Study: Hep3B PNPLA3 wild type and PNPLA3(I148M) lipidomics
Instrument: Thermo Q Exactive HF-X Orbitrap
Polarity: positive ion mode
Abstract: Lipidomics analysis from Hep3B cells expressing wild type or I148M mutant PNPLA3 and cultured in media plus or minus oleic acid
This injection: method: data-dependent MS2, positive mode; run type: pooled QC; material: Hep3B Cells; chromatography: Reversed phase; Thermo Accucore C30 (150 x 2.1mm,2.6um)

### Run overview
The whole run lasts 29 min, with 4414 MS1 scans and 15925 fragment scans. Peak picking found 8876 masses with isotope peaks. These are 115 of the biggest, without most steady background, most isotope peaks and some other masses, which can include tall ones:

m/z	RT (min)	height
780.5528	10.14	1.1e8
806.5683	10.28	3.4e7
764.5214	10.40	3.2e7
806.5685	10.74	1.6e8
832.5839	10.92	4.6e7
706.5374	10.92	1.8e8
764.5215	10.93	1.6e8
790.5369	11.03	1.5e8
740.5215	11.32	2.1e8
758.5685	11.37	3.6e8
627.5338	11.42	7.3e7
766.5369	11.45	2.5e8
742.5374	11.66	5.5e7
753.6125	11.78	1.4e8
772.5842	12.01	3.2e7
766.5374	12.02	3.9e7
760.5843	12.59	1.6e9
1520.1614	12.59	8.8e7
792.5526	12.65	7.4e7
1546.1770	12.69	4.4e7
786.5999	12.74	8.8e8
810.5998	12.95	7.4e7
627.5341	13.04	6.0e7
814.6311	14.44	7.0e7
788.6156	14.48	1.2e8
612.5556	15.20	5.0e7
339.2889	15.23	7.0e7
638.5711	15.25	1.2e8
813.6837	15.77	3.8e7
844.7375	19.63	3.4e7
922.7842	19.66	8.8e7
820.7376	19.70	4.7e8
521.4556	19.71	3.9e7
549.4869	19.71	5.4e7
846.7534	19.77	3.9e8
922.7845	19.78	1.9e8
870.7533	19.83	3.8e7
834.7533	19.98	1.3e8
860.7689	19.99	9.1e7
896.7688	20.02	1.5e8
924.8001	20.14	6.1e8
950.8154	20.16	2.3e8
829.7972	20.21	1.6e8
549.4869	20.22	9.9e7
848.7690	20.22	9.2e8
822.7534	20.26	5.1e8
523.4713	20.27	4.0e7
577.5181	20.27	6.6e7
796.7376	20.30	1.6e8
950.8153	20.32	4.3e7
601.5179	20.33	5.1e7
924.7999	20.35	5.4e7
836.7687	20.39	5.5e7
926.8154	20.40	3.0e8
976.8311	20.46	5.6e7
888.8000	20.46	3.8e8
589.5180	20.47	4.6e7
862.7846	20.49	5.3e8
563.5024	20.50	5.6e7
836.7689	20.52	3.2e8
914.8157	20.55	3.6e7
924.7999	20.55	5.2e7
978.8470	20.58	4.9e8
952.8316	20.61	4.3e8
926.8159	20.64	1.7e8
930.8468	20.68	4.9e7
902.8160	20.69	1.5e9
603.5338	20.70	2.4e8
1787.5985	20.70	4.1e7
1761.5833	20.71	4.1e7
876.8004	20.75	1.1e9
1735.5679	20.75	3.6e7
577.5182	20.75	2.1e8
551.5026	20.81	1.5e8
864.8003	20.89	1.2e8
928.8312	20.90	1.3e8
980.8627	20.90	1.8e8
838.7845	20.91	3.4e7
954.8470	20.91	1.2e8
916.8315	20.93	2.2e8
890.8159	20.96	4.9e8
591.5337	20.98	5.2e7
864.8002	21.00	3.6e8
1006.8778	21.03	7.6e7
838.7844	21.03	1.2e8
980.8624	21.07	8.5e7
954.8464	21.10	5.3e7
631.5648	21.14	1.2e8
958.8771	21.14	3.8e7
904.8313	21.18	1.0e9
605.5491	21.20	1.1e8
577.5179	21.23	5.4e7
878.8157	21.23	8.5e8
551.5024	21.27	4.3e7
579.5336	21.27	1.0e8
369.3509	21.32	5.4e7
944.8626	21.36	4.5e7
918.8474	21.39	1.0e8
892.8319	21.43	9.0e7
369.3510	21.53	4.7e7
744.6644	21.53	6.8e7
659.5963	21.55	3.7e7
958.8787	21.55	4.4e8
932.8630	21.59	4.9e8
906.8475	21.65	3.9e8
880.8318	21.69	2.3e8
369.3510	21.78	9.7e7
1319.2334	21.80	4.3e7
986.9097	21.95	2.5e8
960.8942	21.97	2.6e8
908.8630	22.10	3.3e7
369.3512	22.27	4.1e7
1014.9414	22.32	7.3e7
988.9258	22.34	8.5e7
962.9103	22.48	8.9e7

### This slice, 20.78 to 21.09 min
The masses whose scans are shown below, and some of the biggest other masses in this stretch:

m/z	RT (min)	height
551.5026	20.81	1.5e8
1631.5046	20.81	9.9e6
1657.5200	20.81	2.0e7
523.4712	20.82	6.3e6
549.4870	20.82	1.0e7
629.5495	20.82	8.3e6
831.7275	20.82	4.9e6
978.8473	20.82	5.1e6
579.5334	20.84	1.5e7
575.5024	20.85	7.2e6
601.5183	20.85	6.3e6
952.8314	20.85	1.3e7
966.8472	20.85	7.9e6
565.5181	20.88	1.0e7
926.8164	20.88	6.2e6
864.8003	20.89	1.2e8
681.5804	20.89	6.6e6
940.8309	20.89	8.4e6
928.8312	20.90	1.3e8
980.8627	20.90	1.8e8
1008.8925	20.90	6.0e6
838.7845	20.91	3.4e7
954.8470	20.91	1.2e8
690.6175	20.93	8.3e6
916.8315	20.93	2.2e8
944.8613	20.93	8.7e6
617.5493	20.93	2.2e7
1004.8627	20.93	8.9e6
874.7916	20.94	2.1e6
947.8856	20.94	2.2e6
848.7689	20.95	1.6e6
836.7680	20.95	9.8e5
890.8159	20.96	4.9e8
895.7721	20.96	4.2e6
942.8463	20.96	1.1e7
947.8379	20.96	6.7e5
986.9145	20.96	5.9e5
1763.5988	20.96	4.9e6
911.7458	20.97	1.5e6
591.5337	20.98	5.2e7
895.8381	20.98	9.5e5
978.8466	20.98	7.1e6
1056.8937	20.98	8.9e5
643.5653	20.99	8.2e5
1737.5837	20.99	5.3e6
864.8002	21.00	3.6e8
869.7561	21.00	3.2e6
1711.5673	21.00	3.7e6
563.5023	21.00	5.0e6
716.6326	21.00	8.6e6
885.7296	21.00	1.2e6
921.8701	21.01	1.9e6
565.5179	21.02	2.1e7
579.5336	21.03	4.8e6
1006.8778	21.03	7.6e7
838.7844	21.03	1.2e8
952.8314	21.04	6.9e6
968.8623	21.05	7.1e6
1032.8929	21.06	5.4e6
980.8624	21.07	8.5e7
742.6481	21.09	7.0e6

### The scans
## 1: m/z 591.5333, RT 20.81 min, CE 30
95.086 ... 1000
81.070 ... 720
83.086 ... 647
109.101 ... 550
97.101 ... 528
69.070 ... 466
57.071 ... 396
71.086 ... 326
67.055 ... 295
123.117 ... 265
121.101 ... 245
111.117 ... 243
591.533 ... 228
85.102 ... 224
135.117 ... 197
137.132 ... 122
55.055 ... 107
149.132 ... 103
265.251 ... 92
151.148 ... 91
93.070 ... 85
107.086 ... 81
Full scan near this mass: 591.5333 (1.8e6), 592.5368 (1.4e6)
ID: Likely formula C38H72O5 ([M+H-H2O]+, ion C38H71O4+). Confidence 0.96. Likely class: Glycerolipids.
Annotated peaks: m/z 55.055 C4H7+ | m/z 57.071 C4H9+ | m/z 67.055 C5H7+ | m/z 69.070 C5H9+ | m/z 71.086 C5H11+ | m/z 81.070 C6H9+ | m/z 83.086 C6H11+ | m/z 85.102 C6H13+ | m/z 93.070 C7H9+ | m/z 95.086 C7H11+ | m/z 97.101 C7H13+ | m/z 107.086 C8H11+ | m/z 109.101 C8H13+ | m/z 111.117 C8H15+ | m/z 121.101 C9H13+ | m/z 123.117 C9H15+ | m/z 135.117 C10H15+ | m/z 137.132 C10H17+ | m/z 149.132 C11H17+ | m/z 151.148 C11H19+ | m/z 591.533 precursor

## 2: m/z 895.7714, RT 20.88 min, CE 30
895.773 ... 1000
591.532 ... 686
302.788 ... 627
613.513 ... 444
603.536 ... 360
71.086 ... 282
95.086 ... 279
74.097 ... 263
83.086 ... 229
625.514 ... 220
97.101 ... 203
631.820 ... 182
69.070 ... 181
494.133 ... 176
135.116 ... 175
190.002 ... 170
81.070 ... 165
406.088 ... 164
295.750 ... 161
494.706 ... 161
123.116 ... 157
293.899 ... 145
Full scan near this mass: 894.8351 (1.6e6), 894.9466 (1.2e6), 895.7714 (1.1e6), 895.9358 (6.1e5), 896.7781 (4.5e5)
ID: The ion is C56H104NaO6+. Another ion of the same compound would help confirm this.

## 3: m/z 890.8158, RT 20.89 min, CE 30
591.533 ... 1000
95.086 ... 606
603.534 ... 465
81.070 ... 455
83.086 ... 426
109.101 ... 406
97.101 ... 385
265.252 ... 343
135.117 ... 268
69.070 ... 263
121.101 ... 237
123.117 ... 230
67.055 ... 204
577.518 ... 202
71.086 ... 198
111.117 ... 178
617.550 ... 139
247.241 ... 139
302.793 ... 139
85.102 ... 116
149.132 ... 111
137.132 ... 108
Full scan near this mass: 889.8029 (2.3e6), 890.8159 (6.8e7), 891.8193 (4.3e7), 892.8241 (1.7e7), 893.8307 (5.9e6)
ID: Appears at about the same time as scan 2, and the two masses fit one molecule, C56H104O6, as [M+Na]+ there and [M+NH4]+ here. [M+NH4]+ of TG 53:2, C56H104O6 (rule-based lipid annotation). Only the total of carbons and double bonds is known.
Annotated peaks: m/z 67.055 C5H7+ | m/z 69.070 C5H9+ | m/z 71.086 C5H11+ | m/z 81.070 C6H9+ | m/z 83.086 C6H11+ | m/z 85.102 C6H13+ | m/z 95.086 C7H11+ | m/z 97.101 C7H13+ | m/z 109.101 C8H13+ | m/z 111.117 C8H15+ | m/z 121.101 C9H13+ | m/z 123.117 C9H15+ | m/z 135.117 C10H15+ | m/z 137.132 C10H17+ | m/z 149.132 C11H17+ | m/z 617.550 C40H73O4+

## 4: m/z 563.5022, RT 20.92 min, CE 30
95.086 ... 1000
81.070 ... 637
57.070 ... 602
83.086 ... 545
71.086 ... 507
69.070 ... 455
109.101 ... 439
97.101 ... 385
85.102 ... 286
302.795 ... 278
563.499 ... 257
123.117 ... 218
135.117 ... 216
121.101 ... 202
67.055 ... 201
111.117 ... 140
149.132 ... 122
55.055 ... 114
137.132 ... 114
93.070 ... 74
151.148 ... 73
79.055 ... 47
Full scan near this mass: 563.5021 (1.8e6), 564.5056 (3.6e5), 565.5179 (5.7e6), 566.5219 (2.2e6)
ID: Likely formula C36H68O5 ([M+H-H2O]+, ion C36H67O4+). Confidence 0.96. Likely class: Glycerolipids.
Annotated peaks: m/z 55.055 C4H7+ | m/z 57.070 C4H9+ | m/z 67.055 C5H7+ | m/z 69.070 C5H9+ | m/z 71.086 C5H11+ | m/z 79.055 C6H7+ | m/z 81.070 C6H9+ | m/z 83.086 C6H11+ | m/z 85.102 C6H13+ | m/z 93.070 C7H9+ | m/z 95.086 C7H11+ | m/z 97.101 C7H13+ | m/z 109.101 C8H13+ | m/z 111.117 C8H15+ | m/z 121.101 C9H13+ | m/z 123.117 C9H15+ | m/z 135.117 C10H15+ | m/z 137.132 C10H17+ | m/z 149.132 C11H17+ | m/z 151.148 C11H19+ | m/z 563.499 precursor

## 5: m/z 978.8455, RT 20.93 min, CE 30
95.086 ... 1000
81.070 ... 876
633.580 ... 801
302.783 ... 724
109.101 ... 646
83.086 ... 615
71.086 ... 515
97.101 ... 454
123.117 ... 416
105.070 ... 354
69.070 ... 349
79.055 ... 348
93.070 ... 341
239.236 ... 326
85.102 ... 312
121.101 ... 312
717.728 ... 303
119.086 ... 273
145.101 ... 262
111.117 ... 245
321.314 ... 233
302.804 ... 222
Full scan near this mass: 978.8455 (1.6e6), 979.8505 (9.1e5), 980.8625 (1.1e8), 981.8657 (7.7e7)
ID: Best ion formula, uncertain: C63H112NO6+.
Annotated peaks: m/z 69.070 C5H9+ | m/z 71.086 C5H11+ | m/z 79.055 C6H7+ | m/z 81.070 C6H9+ | m/z 83.086 C6H11+ | m/z 85.102 C6H13+ | m/z 93.070 C7H9+ | m/z 95.086 C7H11+ | m/z 97.101 C7H13+ | m/z 105.070 C8H9+ | m/z 109.101 C8H13+ | m/z 111.117 C8H15+ | m/z 119.086 C9H11+ | m/z 121.101 C9H13+ | m/z 123.117 C9H15+ | m/z 145.101 C11H13+ | m/z 717.728 C52H93+

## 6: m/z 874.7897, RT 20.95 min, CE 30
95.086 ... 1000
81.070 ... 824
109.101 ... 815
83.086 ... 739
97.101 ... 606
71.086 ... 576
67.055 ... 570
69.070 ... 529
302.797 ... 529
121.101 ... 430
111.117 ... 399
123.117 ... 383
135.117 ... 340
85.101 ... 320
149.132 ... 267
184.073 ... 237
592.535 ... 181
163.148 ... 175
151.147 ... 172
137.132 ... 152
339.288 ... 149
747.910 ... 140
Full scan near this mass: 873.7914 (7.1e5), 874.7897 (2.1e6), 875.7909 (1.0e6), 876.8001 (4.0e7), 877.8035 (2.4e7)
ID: Unassigned.

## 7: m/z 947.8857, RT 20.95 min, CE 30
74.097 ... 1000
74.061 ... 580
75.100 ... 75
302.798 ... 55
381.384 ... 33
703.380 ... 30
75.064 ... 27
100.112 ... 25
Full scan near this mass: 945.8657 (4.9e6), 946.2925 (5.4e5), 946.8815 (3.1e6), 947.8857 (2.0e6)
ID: No confident match or formula.

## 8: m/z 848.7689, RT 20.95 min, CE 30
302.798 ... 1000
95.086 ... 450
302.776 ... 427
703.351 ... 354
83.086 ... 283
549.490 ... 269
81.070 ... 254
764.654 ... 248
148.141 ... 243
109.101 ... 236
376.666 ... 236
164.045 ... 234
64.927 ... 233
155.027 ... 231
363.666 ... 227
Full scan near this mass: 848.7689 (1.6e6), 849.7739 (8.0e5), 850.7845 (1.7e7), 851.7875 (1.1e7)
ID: Best ion formula, uncertain: C53H102NO6+. Much of the strong signal is not assigned to this ion.

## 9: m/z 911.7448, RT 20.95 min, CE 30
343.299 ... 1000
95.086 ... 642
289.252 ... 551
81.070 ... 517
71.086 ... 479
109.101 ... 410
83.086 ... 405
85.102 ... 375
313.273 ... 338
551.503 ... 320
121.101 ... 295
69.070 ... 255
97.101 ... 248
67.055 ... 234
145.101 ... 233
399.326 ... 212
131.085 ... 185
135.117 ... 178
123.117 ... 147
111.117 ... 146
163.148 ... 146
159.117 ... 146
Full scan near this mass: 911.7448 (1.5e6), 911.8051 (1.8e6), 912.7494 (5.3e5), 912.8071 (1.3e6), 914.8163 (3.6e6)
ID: Elutes with scan 3, and together they fit one molecule, C56H104O6, as [M+NH4]+ there and [M+K]+ here. The ion is then C56H104KO6+.
Annotated peaks: m/z 67.055 C5H7+ | m/z 69.070 C5H9+ | m/z 71.086 C5H11+ | m/z 81.070 C6H9+ | m/z 83.086 C6H11+ | m/z 85.102 C6H13+ | m/z 95.086 C7H11+ | m/z 97.101 C7H13+ | m/z 109.101 C8H13+ | m/z 111.117 C8H15+ | m/z 121.101 C9H13+ | m/z 123.117 C9H15+ | m/z 131.085 C10H11+ | m/z 135.117 C10H15+ | m/z 145.101 C11H13+ | m/z 159.117 C12H15+ | m/z 163.148 C12H19+ | m/z 399.326 C27H43O2+

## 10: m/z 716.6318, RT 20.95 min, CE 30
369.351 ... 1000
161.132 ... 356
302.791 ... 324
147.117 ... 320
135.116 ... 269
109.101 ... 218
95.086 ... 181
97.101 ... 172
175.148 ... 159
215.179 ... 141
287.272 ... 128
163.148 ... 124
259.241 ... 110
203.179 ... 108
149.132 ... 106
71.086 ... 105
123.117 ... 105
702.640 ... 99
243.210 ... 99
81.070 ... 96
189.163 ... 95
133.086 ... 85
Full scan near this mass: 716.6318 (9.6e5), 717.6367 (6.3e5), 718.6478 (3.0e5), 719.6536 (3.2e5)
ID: [M+NH4]+ of CE 22:5, C49H78O2 (rule-based lipid annotation). The chain is known only by its carbons and double bonds.
Annotated peaks: m/z 71.086 C5H11+ | m/z 81.070 C6H9+ | m/z 95.086 C7H11+ | m/z 97.101 C7H13+ | m/z 109.101 C8H13+ | m/z 123.117 C9H15+ | m/z 135.116 C10H15+ | m/z 147.117 C11H15+ | m/z 149.132 C11H17+ | m/z 161.132 C12H17+ | m/z 163.148 C12H19+ | m/z 175.148 C13H19+ | m/z 203.179 C15H23+

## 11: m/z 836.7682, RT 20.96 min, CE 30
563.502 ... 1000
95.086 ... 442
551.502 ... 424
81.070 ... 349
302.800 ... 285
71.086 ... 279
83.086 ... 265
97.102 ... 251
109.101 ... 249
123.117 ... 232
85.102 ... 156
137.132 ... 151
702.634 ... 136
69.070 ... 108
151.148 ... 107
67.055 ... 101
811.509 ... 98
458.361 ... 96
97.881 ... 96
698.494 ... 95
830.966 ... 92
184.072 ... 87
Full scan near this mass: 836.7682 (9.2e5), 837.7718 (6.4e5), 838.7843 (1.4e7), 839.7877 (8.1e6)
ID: Lipid: TG 49:1 (C52H98O6, [M+NH4]+).
Annotated peaks: m/z 67.055 C5H7+ | m/z 69.070 C5H9+ | m/z 71.086 C5H11+ | m/z 81.070 C6H9+ | m/z 83.086 C6H11+ | m/z 85.102 C6H13+ | m/z 95.086 C7H11+ | m/z 97.102 C7H13+ | m/z 109.101 C8H13+ | m/z 123.117 C9H15+ | m/z 137.132 C10H17+ | m/z 151.148 C11H19+

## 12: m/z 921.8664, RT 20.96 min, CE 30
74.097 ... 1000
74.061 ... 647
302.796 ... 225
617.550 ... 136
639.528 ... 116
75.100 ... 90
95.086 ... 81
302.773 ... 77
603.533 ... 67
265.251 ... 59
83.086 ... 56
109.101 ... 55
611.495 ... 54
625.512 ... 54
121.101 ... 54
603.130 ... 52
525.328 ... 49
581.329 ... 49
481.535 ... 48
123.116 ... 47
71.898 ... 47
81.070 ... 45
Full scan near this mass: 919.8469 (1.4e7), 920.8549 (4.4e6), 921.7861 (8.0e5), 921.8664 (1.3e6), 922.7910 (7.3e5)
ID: Not annotated.

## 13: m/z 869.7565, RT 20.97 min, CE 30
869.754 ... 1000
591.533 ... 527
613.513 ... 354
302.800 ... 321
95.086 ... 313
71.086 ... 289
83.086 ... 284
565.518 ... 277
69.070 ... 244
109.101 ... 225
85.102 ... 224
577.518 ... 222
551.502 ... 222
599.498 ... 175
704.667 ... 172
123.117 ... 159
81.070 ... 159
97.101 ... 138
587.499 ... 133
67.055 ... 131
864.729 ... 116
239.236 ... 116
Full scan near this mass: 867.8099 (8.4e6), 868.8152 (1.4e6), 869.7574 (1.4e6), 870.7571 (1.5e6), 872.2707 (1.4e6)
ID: Best ion formula, uncertain: C54H102NaO6+.
Annotated peaks: m/z 67.055 C5H7+ | m/z 69.070 C5H9+ | m/z 71.086 C5H11+ | m/z 81.070 C6H9+ | m/z 83.086 C6H11+ | m/z 85.102 C6H13+ | m/z 95.086 C7H11+ | m/z 97.101 C7H13+ | m/z 109.101 C8H13+ | m/z 123.117 C9H15+ | m/z 551.502 C33H68NaO4+ | m/z 565.518 C34H70NaO4+ | m/z 577.518 C35H70NaO4+ | m/z 591.533 C36H72NaO4+ | m/z 869.754 precursor

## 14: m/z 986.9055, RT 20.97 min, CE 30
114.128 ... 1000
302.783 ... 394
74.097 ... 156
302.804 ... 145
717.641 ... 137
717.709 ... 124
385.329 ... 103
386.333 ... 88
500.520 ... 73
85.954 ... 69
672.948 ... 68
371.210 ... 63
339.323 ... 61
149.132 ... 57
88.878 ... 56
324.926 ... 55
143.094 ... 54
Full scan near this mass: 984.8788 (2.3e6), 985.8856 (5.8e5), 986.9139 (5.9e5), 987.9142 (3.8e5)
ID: Unassigned.

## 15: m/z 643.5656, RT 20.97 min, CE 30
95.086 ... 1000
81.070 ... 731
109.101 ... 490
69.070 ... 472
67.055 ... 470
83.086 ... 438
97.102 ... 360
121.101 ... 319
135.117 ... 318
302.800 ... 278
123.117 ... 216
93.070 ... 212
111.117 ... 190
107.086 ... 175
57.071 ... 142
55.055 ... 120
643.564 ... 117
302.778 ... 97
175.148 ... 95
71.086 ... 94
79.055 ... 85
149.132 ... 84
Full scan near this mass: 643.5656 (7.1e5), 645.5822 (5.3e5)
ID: Formula candidates: C42H75O4+ 0.85. The first would be C42H74O4 as [M+H]+. Assuming C42H75O4+: assigned ions: 175.148 C13H19+, 149.132 C11H17+, 135.117 C10H15+, 123.117 C9H15+, 121.101 C9H13+, 111.117 C8H15+, 109.101 C8H13+, 107.086 C8H11+, 97.102 C7H13+, 95.086 C7H11+, 93.070 C7H9+, 83.086 C6H11+, 81.070 C6H9+, 79.055 C6H7+, 71.086 C5H11+, 69.070 C5H9+, 67.055 C5H7+, 57.071 C4H9+, 55.055 C4H7+.

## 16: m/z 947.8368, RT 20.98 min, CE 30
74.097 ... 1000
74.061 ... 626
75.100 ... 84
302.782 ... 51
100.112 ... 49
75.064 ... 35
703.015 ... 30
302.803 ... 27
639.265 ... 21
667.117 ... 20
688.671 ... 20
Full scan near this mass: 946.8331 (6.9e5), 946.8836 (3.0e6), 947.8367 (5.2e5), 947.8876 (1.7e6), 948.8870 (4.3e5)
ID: Unknown. The spectrum may be mixed.

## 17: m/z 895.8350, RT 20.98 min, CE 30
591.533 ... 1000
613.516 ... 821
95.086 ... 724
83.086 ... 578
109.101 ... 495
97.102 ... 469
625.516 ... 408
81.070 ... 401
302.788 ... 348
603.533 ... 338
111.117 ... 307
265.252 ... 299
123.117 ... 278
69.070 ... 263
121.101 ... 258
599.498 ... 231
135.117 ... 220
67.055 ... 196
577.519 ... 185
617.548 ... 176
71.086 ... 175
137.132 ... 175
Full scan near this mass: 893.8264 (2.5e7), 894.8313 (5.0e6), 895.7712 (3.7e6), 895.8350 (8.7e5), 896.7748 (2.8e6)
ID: No annotation. The spectrum may be mixed.

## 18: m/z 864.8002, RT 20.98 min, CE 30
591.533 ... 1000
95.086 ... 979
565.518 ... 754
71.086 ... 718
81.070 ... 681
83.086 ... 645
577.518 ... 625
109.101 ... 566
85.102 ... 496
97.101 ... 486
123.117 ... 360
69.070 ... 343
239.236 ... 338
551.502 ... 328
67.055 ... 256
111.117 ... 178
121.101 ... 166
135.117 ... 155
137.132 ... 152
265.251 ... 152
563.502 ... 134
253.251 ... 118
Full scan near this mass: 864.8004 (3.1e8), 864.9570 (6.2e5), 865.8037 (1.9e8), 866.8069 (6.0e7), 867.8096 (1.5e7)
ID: Comes out with scan 13, and the two masses fit one molecule, C54H102O6, as [M+Na]+ there and [M+NH4]+ here. Level 3: TG 51:1 | C54H102O6 | [M+NH4]+.
Annotated peaks: m/z 67.055 C5H7+ | m/z 69.070 C5H9+ | m/z 71.086 C5H11+ | m/z 81.070 C6H9+ | m/z 83.086 C6H11+ | m/z 85.102 C6H13+ | m/z 95.086 C7H11+ | m/z 97.101 C7H13+ | m/z 109.101 C8H13+ | m/z 111.117 C8H15+ | m/z 121.101 C9H13+ | m/z 123.117 C9H15+ | m/z 135.117 C10H15+ | m/z 137.132 C10H17+

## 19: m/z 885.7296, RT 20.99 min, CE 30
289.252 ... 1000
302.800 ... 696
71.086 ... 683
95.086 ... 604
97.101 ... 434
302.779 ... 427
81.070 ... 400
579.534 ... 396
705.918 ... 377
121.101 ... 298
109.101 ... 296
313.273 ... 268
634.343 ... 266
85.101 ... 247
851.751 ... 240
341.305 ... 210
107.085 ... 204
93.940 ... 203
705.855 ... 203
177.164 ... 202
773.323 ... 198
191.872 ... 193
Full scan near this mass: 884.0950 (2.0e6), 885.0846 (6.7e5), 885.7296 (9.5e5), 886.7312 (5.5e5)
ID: Appears at about the same time as scan 18, and the two masses fit one molecule, C54H102O6, as [M+NH4]+ there and [M+K]+ here. So this ion is probably C54H102KO6+.

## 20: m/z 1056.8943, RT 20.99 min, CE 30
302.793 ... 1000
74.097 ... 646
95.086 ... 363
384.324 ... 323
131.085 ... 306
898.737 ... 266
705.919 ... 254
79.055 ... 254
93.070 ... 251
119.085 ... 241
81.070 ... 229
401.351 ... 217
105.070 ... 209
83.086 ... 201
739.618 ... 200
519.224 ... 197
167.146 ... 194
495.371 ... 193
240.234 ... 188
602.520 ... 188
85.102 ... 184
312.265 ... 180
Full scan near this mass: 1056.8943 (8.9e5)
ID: Best ion formula, uncertain: C69H118NO6+. Confidence 0.60.
Annotated peaks: m/z 79.055 C6H7+ | m/z 81.070 C6H9+ | m/z 83.086 C6H11+ | m/z 85.102 C6H13+ | m/z 93.070 C7H9+ | m/z 95.086 C7H11+ | m/z 105.070 C8H9+ | m/z 119.085 C9H11+ | m/z 131.085 C10H11+ | m/z 495.371 C32H49NO3+•

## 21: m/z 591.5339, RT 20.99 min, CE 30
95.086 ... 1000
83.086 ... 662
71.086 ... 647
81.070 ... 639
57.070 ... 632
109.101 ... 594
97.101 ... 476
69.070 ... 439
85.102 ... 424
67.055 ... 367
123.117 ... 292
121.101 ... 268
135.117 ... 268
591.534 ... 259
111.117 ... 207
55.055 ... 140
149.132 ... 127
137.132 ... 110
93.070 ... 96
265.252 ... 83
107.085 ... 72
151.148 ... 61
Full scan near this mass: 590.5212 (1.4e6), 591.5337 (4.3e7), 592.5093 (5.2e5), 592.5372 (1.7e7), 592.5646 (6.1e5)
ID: The ion is C38H71O4+. Confidence 1.00.
Annotated peaks: m/z 55.055 C4H7+ | m/z 57.070 C4H9+ | m/z 67.055 C5H7+ | m/z 69.070 C5H9+ | m/z 71.086 C5H11+ | m/z 81.070 C6H9+ | m/z 83.086 C6H11+ | m/z 85.102 C6H13+ | m/z 93.070 C7H9+ | m/z 95.086 C7H11+ | m/z 97.101 C7H13+ | m/z 107.085 C8H11+ | m/z 109.101 C8H13+ | m/z 111.117 C8H15+ | m/z 121.101 C9H13+ | m/z 123.117 C9H15+ | m/z 135.117 C10H15+ | m/z 137.132 C10H17+ | m/z 149.132 C11H17+ | m/z 151.148 C11H19+ | m/z 591.534 precursor

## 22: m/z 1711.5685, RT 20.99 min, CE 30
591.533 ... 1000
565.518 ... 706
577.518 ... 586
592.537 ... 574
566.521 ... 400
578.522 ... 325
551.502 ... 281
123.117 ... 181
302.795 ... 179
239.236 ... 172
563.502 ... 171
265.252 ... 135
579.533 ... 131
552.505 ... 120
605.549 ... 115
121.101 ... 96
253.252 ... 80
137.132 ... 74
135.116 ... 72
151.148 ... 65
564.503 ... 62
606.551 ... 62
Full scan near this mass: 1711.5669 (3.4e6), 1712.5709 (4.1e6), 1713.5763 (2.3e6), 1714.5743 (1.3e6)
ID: Elutes with scan 18, and together they fit one molecule, C54H102O6, as [M+NH4]+ there and [2M+NH4]+ here. The ion is then C108H208NO12+.

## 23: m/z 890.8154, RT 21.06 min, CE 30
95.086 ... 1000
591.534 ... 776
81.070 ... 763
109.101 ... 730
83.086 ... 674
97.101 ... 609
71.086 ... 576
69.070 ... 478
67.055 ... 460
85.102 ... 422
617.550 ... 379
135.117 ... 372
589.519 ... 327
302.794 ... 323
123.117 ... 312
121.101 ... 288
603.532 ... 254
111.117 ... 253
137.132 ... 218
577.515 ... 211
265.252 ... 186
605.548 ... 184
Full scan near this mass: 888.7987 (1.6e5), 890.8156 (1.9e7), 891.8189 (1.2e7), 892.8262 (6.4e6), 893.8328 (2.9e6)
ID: Comes out with scan 2, and together they fit one molecule, C56H104O6, as [M+Na]+ there and [M+NH4]+ here. [M+NH4]+ of TG 53:2, C56H104O6 (rule-based lipid annotation). Sum composition; the individual chains are not resolved.
Annotated peaks: m/z 67.055 C5H7+ | m/z 69.070 C5H9+ | m/z 71.086 C5H11+ | m/z 81.070 C6H9+ | m/z 83.086 C6H11+ | m/z 85.102 C6H13+ | m/z 95.086 C7H11+ | m/z 97.101 C7H13+ | m/z 109.101 C8H13+ | m/z 111.117 C8H15+ | m/z 121.101 C9H13+ | m/z 123.117 C9H15+ | m/z 135.117 C10H15+ | m/z 137.132 C10H17+ | m/z 589.519 C38H69O4+

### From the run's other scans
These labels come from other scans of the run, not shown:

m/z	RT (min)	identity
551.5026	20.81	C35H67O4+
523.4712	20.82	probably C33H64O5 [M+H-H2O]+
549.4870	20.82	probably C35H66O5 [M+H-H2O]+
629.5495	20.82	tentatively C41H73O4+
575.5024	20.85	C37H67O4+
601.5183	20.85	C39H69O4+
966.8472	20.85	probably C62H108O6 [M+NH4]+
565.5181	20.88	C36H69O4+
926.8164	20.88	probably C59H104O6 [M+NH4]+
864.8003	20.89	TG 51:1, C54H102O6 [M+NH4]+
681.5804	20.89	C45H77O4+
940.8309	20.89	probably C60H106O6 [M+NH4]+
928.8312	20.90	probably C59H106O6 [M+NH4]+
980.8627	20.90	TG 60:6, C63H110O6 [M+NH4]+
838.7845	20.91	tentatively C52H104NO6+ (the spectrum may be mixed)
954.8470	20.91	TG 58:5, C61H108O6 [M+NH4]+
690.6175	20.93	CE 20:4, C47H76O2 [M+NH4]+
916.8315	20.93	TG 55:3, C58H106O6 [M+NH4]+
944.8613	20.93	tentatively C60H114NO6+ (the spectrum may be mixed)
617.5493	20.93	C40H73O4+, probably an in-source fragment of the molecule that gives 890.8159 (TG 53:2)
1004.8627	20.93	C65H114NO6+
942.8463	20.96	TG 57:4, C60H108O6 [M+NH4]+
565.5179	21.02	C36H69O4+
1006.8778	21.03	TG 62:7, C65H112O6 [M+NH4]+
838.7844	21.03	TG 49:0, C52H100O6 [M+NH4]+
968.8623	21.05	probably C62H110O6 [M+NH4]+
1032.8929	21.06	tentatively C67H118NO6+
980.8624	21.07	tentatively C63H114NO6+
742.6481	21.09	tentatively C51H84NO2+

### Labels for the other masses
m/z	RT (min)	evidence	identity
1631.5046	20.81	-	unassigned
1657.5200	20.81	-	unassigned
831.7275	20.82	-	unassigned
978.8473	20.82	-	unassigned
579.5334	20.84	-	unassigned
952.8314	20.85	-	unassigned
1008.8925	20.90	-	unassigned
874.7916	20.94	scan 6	unassigned
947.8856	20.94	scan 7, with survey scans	probably an isotope peak of 946.8806
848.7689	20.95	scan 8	tentatively C53H102NO6+ (the spectrum may be mixed)
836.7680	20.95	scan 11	TG 49:1, C52H98O6 [M+NH4]+
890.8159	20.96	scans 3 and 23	TG 53:2, C56H104O6 [M+NH4]+
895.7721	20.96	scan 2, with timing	probably [M+Na]+ of the molecule that gives 890.8159 (TG 53:2)
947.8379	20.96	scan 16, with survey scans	probably an isotope peak of 946.8336
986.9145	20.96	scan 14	unassigned
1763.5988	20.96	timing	probably [2M+NH4]+ of the molecule that gives 890.8159 (TG 53:2)
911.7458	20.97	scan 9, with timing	probably [M+K]+ of the molecule that gives 890.8159 (TG 53:2)
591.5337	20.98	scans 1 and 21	probably C38H72O5 [M+H-H2O]+
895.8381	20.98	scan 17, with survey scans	probably an isotope peak of 890.8159
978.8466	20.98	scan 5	tentatively C63H112NO6+
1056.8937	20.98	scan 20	tentatively C69H118NO6+
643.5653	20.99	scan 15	unassigned
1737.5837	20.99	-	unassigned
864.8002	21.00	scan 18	TG 51:1, C54H102O6 [M+NH4]+
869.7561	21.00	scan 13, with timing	probably [M+Na]+ of the molecule that gives 864.8002 (TG 51:1)
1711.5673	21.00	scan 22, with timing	probably [2M+NH4]+ of the molecule that gives 864.8002 (TG 51:1)
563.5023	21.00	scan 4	probably C36H68O5 [M+H-H2O]+
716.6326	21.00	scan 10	CE 22:5, C49H78O2 [M+NH4]+
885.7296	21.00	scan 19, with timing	probably [M+K]+ of the molecule that gives 864.8002 (TG 51:1)
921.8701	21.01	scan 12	unassigned
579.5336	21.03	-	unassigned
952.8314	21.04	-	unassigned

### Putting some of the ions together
- At 20.96 min, 5 masses probably come from one molecule, TG 53:2 (C56H104O6): 890.8159 [M+NH4]+, 895.7721 [M+Na]+, 911.7458 [M+K]+, 1763.5988 [2M+NH4]+ and 617.5493 fragment.
- At 21.00 min, 4 masses probably come from one molecule, TG 51:1 (C54H102O6): 864.8002 [M+NH4]+, 869.7561 [M+Na]+, 885.7296 [M+K]+ and 1711.5673 [2M+NH4]+.